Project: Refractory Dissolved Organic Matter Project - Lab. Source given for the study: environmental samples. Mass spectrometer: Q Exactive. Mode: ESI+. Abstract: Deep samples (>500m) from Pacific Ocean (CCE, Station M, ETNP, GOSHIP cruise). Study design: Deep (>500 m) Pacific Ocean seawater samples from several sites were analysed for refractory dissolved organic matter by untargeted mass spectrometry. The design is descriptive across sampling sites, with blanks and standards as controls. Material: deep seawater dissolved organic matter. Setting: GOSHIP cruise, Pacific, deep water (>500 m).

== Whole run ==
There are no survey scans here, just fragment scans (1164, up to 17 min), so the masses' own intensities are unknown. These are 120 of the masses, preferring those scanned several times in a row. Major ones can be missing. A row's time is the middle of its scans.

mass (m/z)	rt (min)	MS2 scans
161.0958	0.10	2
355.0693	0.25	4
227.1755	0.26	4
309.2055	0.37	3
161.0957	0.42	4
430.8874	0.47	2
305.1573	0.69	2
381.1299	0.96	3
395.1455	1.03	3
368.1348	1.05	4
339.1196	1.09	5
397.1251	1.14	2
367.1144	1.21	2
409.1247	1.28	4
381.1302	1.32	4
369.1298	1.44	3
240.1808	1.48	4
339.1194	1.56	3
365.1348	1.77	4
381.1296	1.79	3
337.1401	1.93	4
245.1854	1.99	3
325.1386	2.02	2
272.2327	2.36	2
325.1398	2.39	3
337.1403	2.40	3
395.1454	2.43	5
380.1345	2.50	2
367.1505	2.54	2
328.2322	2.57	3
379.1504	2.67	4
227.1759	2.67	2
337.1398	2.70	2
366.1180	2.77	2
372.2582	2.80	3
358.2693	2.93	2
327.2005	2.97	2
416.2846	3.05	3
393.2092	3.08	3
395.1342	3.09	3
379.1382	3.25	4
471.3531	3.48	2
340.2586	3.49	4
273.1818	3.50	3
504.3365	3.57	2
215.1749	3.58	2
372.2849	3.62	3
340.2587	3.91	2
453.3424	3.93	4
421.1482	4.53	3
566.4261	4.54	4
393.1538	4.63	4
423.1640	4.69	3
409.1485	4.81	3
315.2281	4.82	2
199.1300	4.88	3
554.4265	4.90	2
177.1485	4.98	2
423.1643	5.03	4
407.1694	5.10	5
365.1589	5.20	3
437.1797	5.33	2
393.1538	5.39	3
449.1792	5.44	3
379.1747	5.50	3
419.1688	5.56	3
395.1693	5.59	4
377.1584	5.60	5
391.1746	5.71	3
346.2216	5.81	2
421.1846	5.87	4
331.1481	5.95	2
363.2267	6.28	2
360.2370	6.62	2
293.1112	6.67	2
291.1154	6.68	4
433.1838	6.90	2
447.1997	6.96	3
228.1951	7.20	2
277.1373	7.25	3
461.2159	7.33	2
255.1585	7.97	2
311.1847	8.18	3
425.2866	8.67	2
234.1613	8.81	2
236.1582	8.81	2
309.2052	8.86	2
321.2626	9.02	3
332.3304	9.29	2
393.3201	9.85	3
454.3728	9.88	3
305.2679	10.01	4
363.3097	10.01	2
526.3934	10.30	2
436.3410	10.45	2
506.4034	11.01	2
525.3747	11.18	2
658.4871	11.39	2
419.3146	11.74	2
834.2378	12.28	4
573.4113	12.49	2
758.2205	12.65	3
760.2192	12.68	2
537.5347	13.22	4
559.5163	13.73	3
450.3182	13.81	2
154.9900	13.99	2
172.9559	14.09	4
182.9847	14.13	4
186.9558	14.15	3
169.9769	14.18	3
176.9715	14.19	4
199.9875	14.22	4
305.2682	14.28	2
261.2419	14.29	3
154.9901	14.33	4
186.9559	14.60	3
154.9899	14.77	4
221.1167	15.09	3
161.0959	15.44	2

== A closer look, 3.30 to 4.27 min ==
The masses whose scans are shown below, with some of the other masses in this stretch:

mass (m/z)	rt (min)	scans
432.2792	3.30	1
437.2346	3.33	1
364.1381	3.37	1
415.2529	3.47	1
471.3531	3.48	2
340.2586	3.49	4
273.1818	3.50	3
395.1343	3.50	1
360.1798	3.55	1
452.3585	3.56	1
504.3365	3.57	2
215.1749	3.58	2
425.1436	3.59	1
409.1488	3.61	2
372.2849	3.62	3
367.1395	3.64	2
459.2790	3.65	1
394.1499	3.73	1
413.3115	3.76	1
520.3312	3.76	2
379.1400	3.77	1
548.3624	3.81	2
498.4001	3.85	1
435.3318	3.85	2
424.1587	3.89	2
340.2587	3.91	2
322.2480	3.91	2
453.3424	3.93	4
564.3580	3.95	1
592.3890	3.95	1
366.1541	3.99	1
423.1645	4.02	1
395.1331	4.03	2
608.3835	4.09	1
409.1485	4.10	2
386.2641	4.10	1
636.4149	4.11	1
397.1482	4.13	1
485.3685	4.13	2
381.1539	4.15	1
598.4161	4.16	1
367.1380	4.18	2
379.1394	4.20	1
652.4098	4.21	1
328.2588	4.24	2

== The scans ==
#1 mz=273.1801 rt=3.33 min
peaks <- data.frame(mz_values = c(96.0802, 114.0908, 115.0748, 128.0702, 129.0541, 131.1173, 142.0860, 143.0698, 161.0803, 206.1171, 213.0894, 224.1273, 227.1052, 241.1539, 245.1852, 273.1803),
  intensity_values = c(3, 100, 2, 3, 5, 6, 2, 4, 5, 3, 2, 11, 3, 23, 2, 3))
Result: C13H25N2O4+; most likely C13H24N2O4 as [M+H]+. No structure assigned. (p = 0.98). Class: Fatty Acyls.
Peaks:
- 273.1803 precursor
- 241.1539 C12H21N2O3+
- 224.1273 C12H18NO3+
- 161.0803 C7H13O4+
- 143.0698 C7H11O3+
- 131.1173 C6H15N2O+
- 129.0541 C6H9O3+
- 114.0908 C6H12NO+
Chance of each structure for C13H24N2O4 [M+H]+:
- NC(=O)CCCCCNC(=O)CCCCCC(=O)O (in silico) (7%)
- COC(=O)CCCCC(=O)NCCCCCC(N)=O (in silico) (5%)
- something else (88%)

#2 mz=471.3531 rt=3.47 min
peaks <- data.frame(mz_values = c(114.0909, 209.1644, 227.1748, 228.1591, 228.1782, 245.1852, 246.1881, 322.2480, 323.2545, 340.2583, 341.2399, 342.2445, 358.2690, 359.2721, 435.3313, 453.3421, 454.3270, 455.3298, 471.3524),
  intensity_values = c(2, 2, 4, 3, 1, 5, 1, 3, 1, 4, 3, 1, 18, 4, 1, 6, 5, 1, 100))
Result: [M+H]+ of C24H46N4O5; best candidate, uncertain: NCCCCCC(=O)NCCCCCC(=O)NCCCCCC(=O)NCCCCCC(=O)O. (p = 0.67).
Peaks:
- 471.3524 precursor
- 453.3421 C24H45N4O4+
- 435.3313 C24H43N4O3+
- 358.2690 C18H36N3O4+
- 340.2583 C18H34N3O3+
- 322.2480 C18H32N3O2+
- 245.1852 C12H25N2O3+
- 228.1591 C12H22NO3+
- 227.1748 C12H23N2O2+
- 209.1644 C12H21N2O+
- 114.0909 C6H12NO+
Chance of each structure for C24H46N4O5 [M+H]+:
- NCCCCCC(=O)NCCCCCC(=O)NCCCCCC(=O)NCCCCCC(=O)O (67%)
- something else (33%)

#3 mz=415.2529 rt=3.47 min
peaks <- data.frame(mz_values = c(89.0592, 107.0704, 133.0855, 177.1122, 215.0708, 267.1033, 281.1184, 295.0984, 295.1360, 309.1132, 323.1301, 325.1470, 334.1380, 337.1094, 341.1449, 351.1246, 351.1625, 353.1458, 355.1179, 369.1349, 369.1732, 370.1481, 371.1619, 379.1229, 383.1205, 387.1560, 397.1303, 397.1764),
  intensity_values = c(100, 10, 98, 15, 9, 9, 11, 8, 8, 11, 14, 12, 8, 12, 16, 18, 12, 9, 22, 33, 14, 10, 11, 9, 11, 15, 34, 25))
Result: The ion is C18H39O10+. This scan alone may not settle the call.

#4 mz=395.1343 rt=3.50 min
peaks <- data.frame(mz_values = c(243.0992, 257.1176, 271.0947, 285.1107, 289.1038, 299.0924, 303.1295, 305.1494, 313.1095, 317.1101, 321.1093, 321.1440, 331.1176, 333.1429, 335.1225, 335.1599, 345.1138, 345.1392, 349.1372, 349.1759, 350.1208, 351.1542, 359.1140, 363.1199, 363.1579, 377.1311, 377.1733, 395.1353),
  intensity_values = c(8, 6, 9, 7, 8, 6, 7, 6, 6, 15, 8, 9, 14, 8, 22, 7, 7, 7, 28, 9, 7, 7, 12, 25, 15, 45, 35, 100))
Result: Neutral losses: CH2O2 + H2O to 331.1176. No formula scored well. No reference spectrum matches.

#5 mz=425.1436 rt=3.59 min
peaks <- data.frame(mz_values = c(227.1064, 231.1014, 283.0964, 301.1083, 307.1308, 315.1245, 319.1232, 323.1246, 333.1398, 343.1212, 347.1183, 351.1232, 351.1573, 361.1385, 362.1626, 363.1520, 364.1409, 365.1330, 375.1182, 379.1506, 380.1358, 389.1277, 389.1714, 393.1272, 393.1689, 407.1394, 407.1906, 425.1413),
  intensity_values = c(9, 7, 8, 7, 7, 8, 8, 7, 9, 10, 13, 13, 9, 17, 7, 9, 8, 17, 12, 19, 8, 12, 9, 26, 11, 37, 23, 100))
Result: Best ion formula, uncertain: C20H25O10+. Another ion of the same compound would help confirm this.

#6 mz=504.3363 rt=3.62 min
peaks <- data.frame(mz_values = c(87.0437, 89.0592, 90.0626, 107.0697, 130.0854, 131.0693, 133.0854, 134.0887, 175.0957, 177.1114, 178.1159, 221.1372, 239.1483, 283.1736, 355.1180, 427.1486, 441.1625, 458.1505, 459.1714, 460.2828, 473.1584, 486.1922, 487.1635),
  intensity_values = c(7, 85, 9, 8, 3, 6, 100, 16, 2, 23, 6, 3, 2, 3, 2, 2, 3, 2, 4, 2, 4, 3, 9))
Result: [M+NH4]+ of C22H46O11; best candidate, uncertain: CCOCCOCCOCCOCCOCCOCCOCCOCCOCCOCCO. (p = 0.61).
Peaks:
- 177.1114 C8H17O4+
- 133.0854 C6H13O3+
- 131.0693 C6H11O3+
- 107.0697 C4H11O3+
- 89.0592 C4H9O2+
- 87.0437 C4H7O2+
Chance of each structure for C22H46O11 [M+NH4]+:
- CCOCCOCCOCCOCCOCCOCCOCCOCCOCCOCCO (61%)
- OCCOCCOCCOCCOCCCCOCCOCCOCCOCCOCCO (3%)
- something else (36%)

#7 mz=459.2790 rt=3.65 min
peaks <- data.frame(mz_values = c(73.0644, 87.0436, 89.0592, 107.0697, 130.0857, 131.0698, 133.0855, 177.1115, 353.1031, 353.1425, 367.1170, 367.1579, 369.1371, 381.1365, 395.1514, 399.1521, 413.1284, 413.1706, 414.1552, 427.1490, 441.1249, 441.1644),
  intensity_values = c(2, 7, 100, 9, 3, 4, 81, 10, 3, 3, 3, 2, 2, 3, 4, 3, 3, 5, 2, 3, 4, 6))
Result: Likely decaethylene glycol, OCCOCCOCCOCCOCCOCCOCCOCCOCCOCCO (C20H42O11, [M+H]+). (p = 0.88).
Peaks:
- 177.1115 C8H17O4+ (*CCOCCOCCOCCO)
- 133.0855 C6H13O3+ (*CCOCCOCCO)
- 107.0697 C4H11O3+ (*OCCOCCO)
- 89.0592 C4H9O2+ (*CCOCCO)
- 87.0436 C4H7O2+
Chance of each structure for C20H42O11 [M+H]+:
- decaethylene glycol, OCCOCCOCCOCCOCCOCCOCCOCCOCCOCCO (88%)
- something else (12%)

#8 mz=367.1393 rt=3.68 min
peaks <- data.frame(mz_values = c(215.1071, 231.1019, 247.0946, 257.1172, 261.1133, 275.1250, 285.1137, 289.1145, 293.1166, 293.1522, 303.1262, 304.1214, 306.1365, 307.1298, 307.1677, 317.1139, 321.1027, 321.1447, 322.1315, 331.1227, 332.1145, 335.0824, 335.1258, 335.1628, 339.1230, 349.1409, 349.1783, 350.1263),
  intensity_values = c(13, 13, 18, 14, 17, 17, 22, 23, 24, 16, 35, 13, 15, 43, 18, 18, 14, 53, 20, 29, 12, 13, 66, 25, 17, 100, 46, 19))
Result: Best ion formula, uncertain: C18H23O8+. This scan alone may not settle the call.

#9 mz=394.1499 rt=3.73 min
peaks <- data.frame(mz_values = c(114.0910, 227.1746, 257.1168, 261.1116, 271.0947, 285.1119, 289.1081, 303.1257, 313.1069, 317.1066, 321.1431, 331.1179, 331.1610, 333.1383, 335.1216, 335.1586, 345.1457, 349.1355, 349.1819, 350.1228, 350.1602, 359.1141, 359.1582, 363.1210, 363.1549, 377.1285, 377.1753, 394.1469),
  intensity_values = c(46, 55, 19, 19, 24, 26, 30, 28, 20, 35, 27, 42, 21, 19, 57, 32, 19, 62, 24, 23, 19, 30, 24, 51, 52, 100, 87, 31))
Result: Neutral losses: CO2 to 350.1602. Small ions: 114.0910 C6H12NO+. No formula scored well. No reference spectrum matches.

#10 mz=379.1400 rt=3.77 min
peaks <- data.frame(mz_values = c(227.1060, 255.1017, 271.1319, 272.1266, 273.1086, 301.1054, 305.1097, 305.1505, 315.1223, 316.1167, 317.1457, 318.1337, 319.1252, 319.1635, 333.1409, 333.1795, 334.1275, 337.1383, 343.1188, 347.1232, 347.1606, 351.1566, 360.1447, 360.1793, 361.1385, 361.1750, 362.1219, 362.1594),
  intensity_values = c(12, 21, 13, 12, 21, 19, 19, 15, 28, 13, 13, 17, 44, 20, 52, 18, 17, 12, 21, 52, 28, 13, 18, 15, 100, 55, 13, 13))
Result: Neutral losses: 2 H2O to 343.1188, CH2O2 + H2O to 315.1223. No formula scored well. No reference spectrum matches.

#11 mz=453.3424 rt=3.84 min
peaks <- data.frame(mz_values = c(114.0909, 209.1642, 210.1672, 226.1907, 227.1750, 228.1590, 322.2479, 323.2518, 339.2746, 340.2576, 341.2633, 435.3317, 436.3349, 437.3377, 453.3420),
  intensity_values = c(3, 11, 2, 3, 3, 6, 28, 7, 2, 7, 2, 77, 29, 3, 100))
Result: [M+H]+ of C24H44N4O4; best candidate, uncertain: O=C1CCCCCNC(=O)CCCCCNC(=O)CCCCCNC(=O)CCCCCN1. (p = 0.65).
Peaks:
- 453.3420 precursor
- 435.3317 C24H43N4O3+
- 340.2576 C18H34N3O3+
- 322.2479 C18H32N3O2+
- 228.1590 C12H22NO3+
- 226.1907 C12H24N3O+
- 209.1642 C12H21N2O+
- 114.0909 C6H12NO+
Chance of each structure for C24H44N4O4 [M+H]+:
- O=C1CCCCCNC(=O)CCCCCNC(=O)CCCCCNC(=O)CCCCCN1 (65%)
- something else (35%)

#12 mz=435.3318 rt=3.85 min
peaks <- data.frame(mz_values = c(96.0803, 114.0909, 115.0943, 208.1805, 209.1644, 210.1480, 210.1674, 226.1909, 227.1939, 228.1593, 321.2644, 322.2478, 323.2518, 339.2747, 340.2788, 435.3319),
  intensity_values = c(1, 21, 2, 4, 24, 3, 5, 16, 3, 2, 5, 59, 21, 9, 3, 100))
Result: Appears at about the same time as scan 11, and the two masses fit one molecule, C24H44N4O4, as [M+H]+ there and [M+H-H2O]+ here. The ion is then C24H43N4O3+.
Peaks:
- 435.3319 precursor
- 339.2747 C18H35N4O2+
- 322.2478 C18H32N3O2+
- 226.1909 C12H24N3O+
- 210.1480 C12H20NO2+
- 209.1644 C12H21N2O+
- 208.1805 C12H22N3+
- 114.0909 C6H12NO+

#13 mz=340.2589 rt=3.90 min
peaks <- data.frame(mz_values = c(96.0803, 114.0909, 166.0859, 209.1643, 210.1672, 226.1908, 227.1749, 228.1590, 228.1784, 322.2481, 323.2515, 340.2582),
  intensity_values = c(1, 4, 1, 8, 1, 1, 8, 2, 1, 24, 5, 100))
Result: Likely O=C1CCCCCNC(=O)CCCCCNC(=O)CCCCCN1 (C18H33N3O3, [M+H]+). (p = 0.75). Class: Lactams.
Peaks:
- 340.2582 precursor
- 322.2481 C18H32N3O2+
- 228.1590 C12H22NO3+
- 227.1749 C12H23N2O2+
- 209.1643 C12H21N2O+
- 114.0909 C6H12NO+
- 96.0803 C6H10N+
Chance of each structure for C18H33N3O3 [M+H]+:
- O=C1CCCCCNC(=O)CCCCCNC(=O)CCCCCN1 (75%)
- something else (25%)

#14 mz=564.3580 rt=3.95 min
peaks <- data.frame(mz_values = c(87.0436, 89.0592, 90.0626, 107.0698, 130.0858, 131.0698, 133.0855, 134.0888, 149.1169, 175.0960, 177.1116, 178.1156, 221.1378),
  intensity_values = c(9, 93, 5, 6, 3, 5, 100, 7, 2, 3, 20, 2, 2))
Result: Formula C24H50O13, ion [M+NH4]+. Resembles dodecaethylene glycol (OCCOCCOCCOCCOCCOCCOCCOCCOCCOCCOCCOCCO) but not peak for peak; possibly an isomer. (Organic oxygen compounds / Organooxygen compounds).
Peaks:
- 221.1378 C10H21O5+
- 177.1116 C8H17O4+
- 175.0960 C8H15O4+
- 133.0855 C6H13O3+
- 131.0698 C6H11O3+
- 89.0592 C4H9O2+
- 87.0436 C4H7O2+

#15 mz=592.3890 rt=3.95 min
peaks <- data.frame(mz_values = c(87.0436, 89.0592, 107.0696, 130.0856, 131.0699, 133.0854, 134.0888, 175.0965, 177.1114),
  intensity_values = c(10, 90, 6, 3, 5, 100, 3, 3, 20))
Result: C26H58NO13+; most likely C26H54O13 as [M+NH4]+. No structure assigned. (p = 0.77). Class: Organooxygen compounds.
Peaks:
- 177.1114 C8H17O4+
- 133.0854 C6H13O3+
- 131.0699 C6H11O3+
- 107.0696 C4H11O3+
- 89.0592 C4H9O2+
- 87.0436 C4H7O2+
Chance of each structure for C26H54O13 [M+NH4]+:
- CCOCCOCCOCCOCCOCCOCCOCCOCCOCCOCCOCCOCCO (43%)
- OCCOCCOCCOCCOCCOCCCCOCCOCCOCCOCCOCCOCCO (5%)
- something else (52%)

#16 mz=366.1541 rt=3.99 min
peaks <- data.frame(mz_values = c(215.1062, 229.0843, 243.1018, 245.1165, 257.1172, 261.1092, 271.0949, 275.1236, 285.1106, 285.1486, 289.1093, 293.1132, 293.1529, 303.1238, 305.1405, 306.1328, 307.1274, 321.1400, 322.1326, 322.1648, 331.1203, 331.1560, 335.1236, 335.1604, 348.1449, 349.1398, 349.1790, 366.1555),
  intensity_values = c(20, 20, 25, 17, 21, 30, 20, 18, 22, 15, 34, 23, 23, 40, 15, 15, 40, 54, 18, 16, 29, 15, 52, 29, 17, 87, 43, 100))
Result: Best ion formula, uncertain: C18H24NO7+.

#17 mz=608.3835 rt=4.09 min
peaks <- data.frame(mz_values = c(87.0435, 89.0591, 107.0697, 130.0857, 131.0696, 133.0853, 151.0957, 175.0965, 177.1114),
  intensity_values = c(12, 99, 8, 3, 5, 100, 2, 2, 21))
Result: [M+NH4]+ of C26H54O14. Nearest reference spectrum HO-PEG13-OH, OCCOCCOCCOCCOCCOCCOCCOCCOCCOCCOCCOCCOCCO; the fit is partial, so an isomer is as likely.
Peaks:
- 177.1114 C8H17O4+
- 133.0853 C6H13O3+
- 89.0591 C4H9O2+
- 87.0435 C4H7O2+

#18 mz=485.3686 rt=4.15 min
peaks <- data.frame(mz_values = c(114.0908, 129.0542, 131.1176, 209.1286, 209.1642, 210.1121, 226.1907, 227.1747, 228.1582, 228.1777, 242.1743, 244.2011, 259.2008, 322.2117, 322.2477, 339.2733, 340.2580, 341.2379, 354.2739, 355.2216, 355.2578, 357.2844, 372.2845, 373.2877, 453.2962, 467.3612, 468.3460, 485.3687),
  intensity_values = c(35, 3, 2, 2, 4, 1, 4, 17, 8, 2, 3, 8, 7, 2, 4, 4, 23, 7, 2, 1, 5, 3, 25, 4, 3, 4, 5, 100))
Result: The ion is C25H49N4O5+. (p = 0.94).
Peaks:
- 485.3687 precursor
- 372.2845 C19H38N3O4+
- 357.2844 C18H37N4O3+
- 355.2578 C19H35N2O4+
- 354.2739 C19H36N3O3+
- 340.2580 C18H34N3O3+
- 339.2733 C18H35N4O2+
- 322.2477 C18H32N3O2+
- 259.2008 C13H27N2O3+
- 244.2011 C12H26N3O2+
- 242.1743 C13H24NO3+
- 228.1582 C12H22NO3+
- 227.1747 C12H23N2O2+
- 226.1907 C12H24N3O+
- 209.1642 C12H21N2O+
- 131.1176 C6H15N2O+
- 129.0542 C6H9O3+
- 114.0908 C6H12NO+

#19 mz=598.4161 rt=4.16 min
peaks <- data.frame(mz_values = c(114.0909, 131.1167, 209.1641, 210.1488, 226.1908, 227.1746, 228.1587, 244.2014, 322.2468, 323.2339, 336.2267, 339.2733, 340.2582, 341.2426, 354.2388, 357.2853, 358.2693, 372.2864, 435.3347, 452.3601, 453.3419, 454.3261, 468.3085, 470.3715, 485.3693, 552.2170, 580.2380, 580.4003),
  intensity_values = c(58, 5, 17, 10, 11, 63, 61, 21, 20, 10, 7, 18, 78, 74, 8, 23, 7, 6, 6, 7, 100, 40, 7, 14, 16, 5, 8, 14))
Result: C30H56N5O7+; most likely C30H55N5O7 as [M+H]+. No structure assigned. (p = 0.80).
Peaks:
- 470.3715 C29H48N3O2+
- 454.3261 C24H44N3O5+
- 453.3419 C24H45N4O4+
- 452.3601 C29H46N3O+
- 435.3347 C29H43N2O+
- 358.2693 C18H36N3O4+
- 341.2426 C18H33N2O4+
- 340.2582 C18H34N3O3+
- 339.2733 C18H35N4O2+
- 336.2267 C18H30N3O3+
- 323.2339 C21H29N3+•
- 322.2468 C18H32N3O2+
- 244.2014 C12H26N3O2+
- 228.1587 C12H22NO3+
- 227.1746 C12H23N2O2+
- 226.1908 C12H24N3O+
- 210.1488 C12H20NO2+
- 209.1641 C12H21N2O+
- 131.1167 C6H15N2O+
- 114.0909 C6H12NO+
Chance of each structure for C30H55N5O7 [M+H]+:
- NC(=O)CCCCCNC(=O)CCCCCNC(=O)CCCCCNC(=O)CCCCCNC(=O)CCCCC(=O)O (in silico) (10%)
- something else (90%)

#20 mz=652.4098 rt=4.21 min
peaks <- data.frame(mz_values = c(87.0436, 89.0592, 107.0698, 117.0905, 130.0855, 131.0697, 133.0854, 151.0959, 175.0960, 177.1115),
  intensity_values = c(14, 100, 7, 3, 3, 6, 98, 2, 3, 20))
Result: C28H58O15, [M+NH4]+: HO-PEG14-OH or an isomer (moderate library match). OCCOCCOCCOCCOCCOCCOCCOCCOCCOCCOCCOCCOCCOCCO.
Peaks:
- 177.1115 C8H17O4+
- 175.0960 C8H15O4+
- 133.0854 C6H13O3+
- 131.0697 C6H11O3+
- 117.0905 C6H13O2+
- 89.0592 C4H9O2+
- 87.0436 C4H7O2+

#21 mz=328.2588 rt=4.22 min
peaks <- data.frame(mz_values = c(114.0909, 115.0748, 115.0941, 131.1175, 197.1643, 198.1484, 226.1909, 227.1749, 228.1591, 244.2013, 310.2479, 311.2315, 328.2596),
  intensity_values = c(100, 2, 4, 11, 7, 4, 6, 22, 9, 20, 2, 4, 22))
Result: C17H34N3O3+; most likely C17H33N3O3 as [M+H]+. No structure assigned. (p = 0.93).
Peaks:
- 328.2596 precursor
- 311.2315 C17H31N2O3+
- 244.2013 C12H26N3O2+
- 228.1591 C12H22NO3+
- 227.1749 C12H23N2O2+
- 226.1909 C12H24N3O+
- 197.1643 C11H21N2O+
- 131.1175 C6H15N2O+
- 114.0909 C6H12NO+
Chance of each structure for C17H33N3O3 [M+H]+:
- CCCCC(=O)NCCCCCC(=O)NCCCCCC(N)=O (in silico) (15%)
- something else (85%)

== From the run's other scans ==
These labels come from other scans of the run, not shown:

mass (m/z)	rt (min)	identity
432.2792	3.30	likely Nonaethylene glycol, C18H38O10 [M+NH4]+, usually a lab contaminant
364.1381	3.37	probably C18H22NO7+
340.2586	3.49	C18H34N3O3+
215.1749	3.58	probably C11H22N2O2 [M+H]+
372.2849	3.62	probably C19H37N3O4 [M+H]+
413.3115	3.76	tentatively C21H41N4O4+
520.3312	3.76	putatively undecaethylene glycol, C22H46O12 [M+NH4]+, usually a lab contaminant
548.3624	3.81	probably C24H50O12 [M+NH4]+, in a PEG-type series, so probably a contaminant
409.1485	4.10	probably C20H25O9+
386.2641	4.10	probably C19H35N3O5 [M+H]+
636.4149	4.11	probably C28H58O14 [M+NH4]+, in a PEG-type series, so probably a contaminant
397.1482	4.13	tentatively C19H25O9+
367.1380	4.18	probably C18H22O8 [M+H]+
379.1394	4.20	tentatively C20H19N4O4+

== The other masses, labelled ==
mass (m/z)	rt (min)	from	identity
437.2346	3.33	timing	probably [M+Na]+ of the molecule that gives 432.2792 (likely Nonaethylene glycol), usually a lab contaminant
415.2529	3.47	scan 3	probably C18H39O10+
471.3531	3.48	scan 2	tentatively NCCCCCC(=O)NCCCCCC(=O)NCCCCCC(=O)NCCCCCC(=O)O, C24H46N4O5 [M+H]+, usually a lab contaminant
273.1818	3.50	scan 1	probably C13H24N2O4 [M+H]+
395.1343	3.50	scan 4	not assigned
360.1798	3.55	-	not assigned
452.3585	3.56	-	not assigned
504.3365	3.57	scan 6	tentatively CCOCCOCCOCCOCCOCCOCCOCCOCCOCCOCCO, C22H46O11 [M+NH4]+, usually a lab contaminant
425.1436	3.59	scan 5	tentatively C20H25O10+
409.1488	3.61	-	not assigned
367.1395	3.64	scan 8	tentatively C18H23O8+
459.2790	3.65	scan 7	likely decaethylene glycol, C20H42O11 [M+H]+, usually a lab contaminant
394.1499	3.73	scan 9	not assigned
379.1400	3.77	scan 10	not assigned
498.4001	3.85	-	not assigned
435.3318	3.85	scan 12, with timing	probably [M+H-H2O]+ of the molecule that gives 453.3424 (tentatively O=C1CCCCCNC(=O)CCCCCNC(=O)CCCCCNC(=O)CCCCCN1), usually a lab contaminant
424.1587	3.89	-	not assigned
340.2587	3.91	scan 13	likely O=C1CCCCCNC(=O)CCCCCNC(=O)CCCCCN1, C18H33N3O3 [M+H]+, usually a lab contaminant
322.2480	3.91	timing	probably [M+H-H2O]+ of the molecule that gives 340.2587 (likely O=C1CCCCCNC(=O)CCCCCNC(=O)CCCCCN1), usually a lab contaminant
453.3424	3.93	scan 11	tentatively O=C1CCCCCNC(=O)CCCCCNC(=O)CCCCCNC(=O)CCCCCN1, C24H44N4O4 [M+H]+, usually a lab contaminant
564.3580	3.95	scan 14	tentatively dodecaethylene glycol or an isomer, C24H50O13 [M+NH4]+, usually a lab contaminant
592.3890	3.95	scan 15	probably C26H54O13 [M+NH4]+, in a PEG-type series, so probably a contaminant
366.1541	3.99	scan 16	tentatively C18H24NO7+
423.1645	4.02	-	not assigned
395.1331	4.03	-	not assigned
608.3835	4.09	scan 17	tentatively HO-PEG13-OH or an isomer, C26H54O14 [M+NH4]+, usually a lab contaminant
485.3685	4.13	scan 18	C25H49N4O5+
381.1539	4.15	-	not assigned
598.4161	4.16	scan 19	probably C30H55N5O7 [M+H]+
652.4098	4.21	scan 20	tentatively HO-PEG14-OH or an isomer, C28H58O15 [M+NH4]+, usually a lab contaminant
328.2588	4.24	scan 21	probably C17H33N3O3 [M+H]+

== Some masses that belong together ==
- At 3.30 min, 2 masses probably come from one molecule, likely Nonaethylene glycol (C18H38O10), usually a lab contaminant: 432.2792 [M+NH4]+ and 437.2346 [M+Na]+.
- At 3.91 min, 2 masses probably come from one molecule, likely O=C1CCCCCNC(=O)CCCCCNC(=O)CCCCCN1 (C18H33N3O3), usually a lab contaminant: 340.2587 [M+H]+ and 322.2480 [M+H-H2O]+.
- At 3.93 min, 2 masses probably come from one molecule, tentatively O=C1CCCCCNC(=O)CCCCCNC(=O)CCCCCNC(=O)CCCCCN1 (C24H44N4O4), usually a lab contaminant: 453.3424 [M+H]+ and 435.3318 [M+H-H2O]+.